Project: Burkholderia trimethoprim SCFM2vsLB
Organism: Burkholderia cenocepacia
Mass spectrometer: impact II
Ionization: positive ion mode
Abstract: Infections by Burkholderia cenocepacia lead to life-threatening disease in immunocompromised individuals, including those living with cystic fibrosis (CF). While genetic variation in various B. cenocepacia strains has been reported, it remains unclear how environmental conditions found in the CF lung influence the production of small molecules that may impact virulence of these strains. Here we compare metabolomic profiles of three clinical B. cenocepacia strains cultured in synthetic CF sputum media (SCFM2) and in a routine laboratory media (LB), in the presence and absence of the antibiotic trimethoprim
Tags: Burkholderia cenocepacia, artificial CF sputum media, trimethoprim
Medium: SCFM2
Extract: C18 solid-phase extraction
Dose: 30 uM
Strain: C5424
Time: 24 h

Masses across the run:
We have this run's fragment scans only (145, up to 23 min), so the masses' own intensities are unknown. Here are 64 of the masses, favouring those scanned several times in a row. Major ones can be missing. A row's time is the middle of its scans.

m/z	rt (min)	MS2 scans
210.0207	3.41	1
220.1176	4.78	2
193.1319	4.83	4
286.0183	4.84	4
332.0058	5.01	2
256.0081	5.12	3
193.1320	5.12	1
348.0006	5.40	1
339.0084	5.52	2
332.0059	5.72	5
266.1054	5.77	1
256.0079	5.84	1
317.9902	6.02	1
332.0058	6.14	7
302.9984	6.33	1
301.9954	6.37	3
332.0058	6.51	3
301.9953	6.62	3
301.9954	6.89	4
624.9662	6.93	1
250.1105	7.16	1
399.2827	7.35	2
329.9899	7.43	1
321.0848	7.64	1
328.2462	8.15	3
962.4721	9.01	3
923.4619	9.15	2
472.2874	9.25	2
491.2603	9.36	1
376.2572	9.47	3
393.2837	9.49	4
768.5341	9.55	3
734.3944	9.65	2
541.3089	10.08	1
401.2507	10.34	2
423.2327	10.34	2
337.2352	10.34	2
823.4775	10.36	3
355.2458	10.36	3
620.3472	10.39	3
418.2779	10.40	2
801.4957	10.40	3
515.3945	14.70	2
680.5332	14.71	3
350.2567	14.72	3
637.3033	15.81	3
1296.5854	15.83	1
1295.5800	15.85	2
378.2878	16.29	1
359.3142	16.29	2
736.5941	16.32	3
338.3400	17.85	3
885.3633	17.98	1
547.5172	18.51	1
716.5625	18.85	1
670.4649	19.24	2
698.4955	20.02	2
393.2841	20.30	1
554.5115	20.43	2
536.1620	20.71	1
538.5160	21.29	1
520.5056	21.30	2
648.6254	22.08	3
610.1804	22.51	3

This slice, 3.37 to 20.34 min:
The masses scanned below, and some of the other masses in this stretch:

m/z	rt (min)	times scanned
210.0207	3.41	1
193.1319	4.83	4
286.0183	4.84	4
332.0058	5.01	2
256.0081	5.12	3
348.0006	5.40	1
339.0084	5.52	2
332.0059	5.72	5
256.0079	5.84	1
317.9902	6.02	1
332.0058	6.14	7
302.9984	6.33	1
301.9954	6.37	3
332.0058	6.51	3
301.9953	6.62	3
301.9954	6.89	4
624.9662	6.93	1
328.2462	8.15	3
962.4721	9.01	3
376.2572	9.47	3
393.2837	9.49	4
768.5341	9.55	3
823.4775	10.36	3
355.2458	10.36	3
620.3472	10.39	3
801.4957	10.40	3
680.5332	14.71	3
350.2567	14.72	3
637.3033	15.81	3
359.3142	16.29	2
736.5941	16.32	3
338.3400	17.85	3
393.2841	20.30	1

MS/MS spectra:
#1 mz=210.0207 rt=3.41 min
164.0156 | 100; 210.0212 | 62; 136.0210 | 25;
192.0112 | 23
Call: C9H8NO3S+; most likely C9H7NO3S as [M+H]+. No structure assigned.
Peaks: 136.0210 C7H6NS+ (loss of C2H2O3); 164.0156 C8H6NOS+ (loss of CH2O2); 192.0112 C9H6NO2S+ (loss of H2O); 210.0212 precursor

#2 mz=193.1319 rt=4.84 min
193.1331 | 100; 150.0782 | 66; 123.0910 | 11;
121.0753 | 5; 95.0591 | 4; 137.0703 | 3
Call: C11H17N2O+; most likely C11H16N2O as [M+H]+. No structure assigned. A better scan would help confirm this.
Possible structures for C11H16N2O [M+H]+ (probability): Le-pyrrolopyrazine B, CC(C)Cc1ncc2n(c1=O)CCC2, p=45%; something else, p=55%
Peaks: 95.0591 C5H7N2+ (loss of C6H10O); 121.0753 C7H9N2+ (loss of C4H8O); 123.0910 C7H11N2+ (loss of C4H6O); 137.0703 C7H9N2O+ (loss of C4H8); 193.1331 precursor

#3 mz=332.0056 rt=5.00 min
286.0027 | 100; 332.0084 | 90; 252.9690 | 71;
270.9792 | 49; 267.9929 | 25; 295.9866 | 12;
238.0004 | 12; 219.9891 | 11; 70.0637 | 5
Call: Tentative composition C12H14NO4S3+.
Peaks: 70.0637 C4H8N+; 219.9891 C10H6NOS2+; 267.9929 C11H10NOS3+ (loss of CH2O2 + H2O); 286.0027 C11H12NO2S3+ (loss of CH2O2); 295.9866 C12H10NO2S3+ (loss of 2 H2O); 332.0084 precursor

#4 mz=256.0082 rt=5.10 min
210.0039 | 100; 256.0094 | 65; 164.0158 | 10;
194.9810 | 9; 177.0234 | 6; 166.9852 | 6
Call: Tentatively 2-[(6-methoxy-1,3-benzothiazol-2-yl)sulfanyl]acetic acid, COc1ccc2nc(SCC(=O)O)sc2c1 or a related isomer (C10H9NO3S2, [M+H]+).
Possible structures for C10H9NO3S2 [M+H]+ (probability): 2-[(6-methoxy-1,3-benzothiazol-2-yl)sulfanyl]acetic acid, COc1ccc2nc(SCC(=O)O)sc2c1, p=44%; 2-[(5-methoxy-1,3-benzothiazol-2-yl)sulfanyl]acetic acid, COc1ccc2sc(SCC(=O)O)nc2c1, p=10%; something else, p=46%
Peaks: 164.0158 C8H6NOS+ (loss of C2H4O2S); 210.0039 C9H8NOS2+ (loss of CH2O2); 256.0094 precursor

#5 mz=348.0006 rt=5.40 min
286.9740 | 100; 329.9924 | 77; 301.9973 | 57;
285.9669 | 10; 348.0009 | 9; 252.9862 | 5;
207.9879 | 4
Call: Neutral losses: H2O to 329.9924, CH2O2 to 301.9973. Candidate ion formulas, none certain: C9H11NNaO10S+ 0.16; C11H10NO10S+ 0.15. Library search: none.

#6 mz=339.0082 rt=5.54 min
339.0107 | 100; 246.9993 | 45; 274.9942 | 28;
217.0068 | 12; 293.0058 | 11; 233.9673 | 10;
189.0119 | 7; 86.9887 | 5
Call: Tentative composition C13H11N2O5S2+.
Peaks: 86.9887 C3H3OS+; 189.0119 C9H5N2OS+; 246.9993 C11H7N2OS2+ (loss of C2H4O4); 274.9942 C12H7N2O2S2+ (loss of CH2O2 + H2O); 293.0058 C12H9N2O3S2+ (loss of CH2O2); 339.0107 precursor

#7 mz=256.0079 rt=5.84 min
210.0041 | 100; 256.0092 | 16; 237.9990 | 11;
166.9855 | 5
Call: Reads as metal adduct ion.

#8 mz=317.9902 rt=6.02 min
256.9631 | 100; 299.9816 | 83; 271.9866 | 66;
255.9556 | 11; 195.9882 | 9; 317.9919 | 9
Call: Reads as inorganic or metal-containing ion.

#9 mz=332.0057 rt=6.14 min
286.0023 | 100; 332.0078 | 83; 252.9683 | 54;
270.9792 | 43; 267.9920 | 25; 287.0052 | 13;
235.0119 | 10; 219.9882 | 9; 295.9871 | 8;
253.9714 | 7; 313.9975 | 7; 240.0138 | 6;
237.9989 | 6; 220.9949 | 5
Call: Tentative composition C12H14NO4S3+.
Peaks: 219.9882 C10H6NOS2+; 220.9949 C7H9O4S2+; 237.9989 C10H8NO2S2+ (loss of C2H6O2S); 240.0138 C10H10NO2S2+ (loss of C2H4O2S); 267.9920 C11H10NOS3+ (loss of CH2O2 + H2O); 286.0023 C11H12NO2S3+ (loss of CH2O2); 295.9871 C12H10NO2S3+ (loss of 2 H2O); 313.9975 C12H12NO3S3+ (loss of H2O); 332.0078 precursor

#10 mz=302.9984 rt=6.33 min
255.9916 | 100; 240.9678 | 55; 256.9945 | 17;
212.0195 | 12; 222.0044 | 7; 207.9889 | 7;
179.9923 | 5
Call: Candidate ion formulas, none certain: C11H6ClF2N2O4+ 0.10. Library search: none.

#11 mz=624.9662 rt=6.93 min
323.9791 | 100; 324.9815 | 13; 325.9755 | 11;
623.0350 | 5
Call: Reads as inorganic or metal-containing ion.

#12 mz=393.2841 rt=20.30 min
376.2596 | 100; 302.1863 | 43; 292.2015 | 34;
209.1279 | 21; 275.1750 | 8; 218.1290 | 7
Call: Tentatively CC(C)(C)C(=O)Nc1cc(NC(=O)C(C)(C)C)cc(NC(=O)C(C)(C)C)c1 (C21H33N3O3, [M+NH4]+). Likely class: Benzene and substituted derivatives.
Possible structures for C21H33N3O3 [M+NH4]+ (probability): CC(C)(C)C(=O)Nc1cc(NC(=O)C(C)(C)C)cc(NC(=O)C(C)(C)C)c1, p=64%; N-[3,5-bis(2-methylbutanoylamino)phenyl]-2-methylbutanamide, CCC(C)C(=O)Nc1cc(NC(=O)C(C)CC)cc(NC(=O)C(C)CC)c1, p=5%; something else, p=31%
Peaks: 209.1279 C11H17N2O2+; 218.1290 C12H16N3O+; 275.1750 C16H23N2O2+; 292.2015 C16H26N3O2+; 376.2596 C21H34N3O3+ (loss of NH3)

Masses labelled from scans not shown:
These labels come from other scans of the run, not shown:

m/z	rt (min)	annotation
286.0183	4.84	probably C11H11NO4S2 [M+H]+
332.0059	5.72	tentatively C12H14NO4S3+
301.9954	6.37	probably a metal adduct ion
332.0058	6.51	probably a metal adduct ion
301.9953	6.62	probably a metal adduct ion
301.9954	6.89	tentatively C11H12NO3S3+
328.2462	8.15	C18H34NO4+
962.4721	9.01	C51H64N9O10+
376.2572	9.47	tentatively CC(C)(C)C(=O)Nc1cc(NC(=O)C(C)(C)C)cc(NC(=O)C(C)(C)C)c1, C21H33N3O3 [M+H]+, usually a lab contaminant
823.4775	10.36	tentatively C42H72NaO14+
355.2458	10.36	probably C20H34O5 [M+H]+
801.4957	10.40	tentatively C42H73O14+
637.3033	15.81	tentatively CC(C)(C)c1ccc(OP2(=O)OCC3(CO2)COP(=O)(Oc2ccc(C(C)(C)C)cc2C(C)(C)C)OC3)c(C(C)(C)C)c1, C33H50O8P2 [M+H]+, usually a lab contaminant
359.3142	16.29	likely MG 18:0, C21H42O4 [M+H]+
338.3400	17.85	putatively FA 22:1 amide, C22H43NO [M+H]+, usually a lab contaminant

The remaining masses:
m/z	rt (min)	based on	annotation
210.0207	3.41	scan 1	probably C9H7NO3S [M+H]+
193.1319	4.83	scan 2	probably C11H16N2O [M+H]+
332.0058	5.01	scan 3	tentatively C12H14NO4S3+
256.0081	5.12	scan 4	tentatively 2-[(6-methoxy-1,3-benzothiazol-2-yl)sulfanyl]acetic acid or an isomer, C10H9NO3S2 [M+H]+
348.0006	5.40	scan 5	unassigned
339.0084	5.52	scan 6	tentatively C13H11N2O5S2+
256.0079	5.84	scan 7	probably a metal adduct ion
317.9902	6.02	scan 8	probably an inorganic or metal-containing ion
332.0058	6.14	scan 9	tentatively C12H14NO4S3+
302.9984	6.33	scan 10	unassigned
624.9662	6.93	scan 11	probably an inorganic or metal-containing ion
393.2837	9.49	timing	probably [M+NH4]+ of the molecule that gives 376.2572 (C21H33N3O3), usually a lab contaminant
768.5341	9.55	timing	probably [2M+NH4]+ of the molecule that gives 376.2572 (C21H33N3O3), usually a lab contaminant
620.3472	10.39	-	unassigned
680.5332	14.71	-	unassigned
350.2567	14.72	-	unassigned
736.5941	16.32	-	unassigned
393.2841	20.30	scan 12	tentatively CC(C)(C)C(=O)Nc1cc(NC(=O)C(C)(C)C)cc(NC(=O)C(C)(C)C)c1, C21H33N3O3 [M+NH4]+, usually a lab contaminant

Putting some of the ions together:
- At 9.47 min, 3 masses probably come from one molecule, tentatively CC(C)(C)C(=O)Nc1cc(NC(=O)C(C)(C)C)cc(NC(=O)C(C)(C)C)c1 (C21H33N3O3), usually a lab contaminant: 376.2572 [M+H]+, 393.2837 [M+NH4]+ and 768.5341 [2M+NH4]+.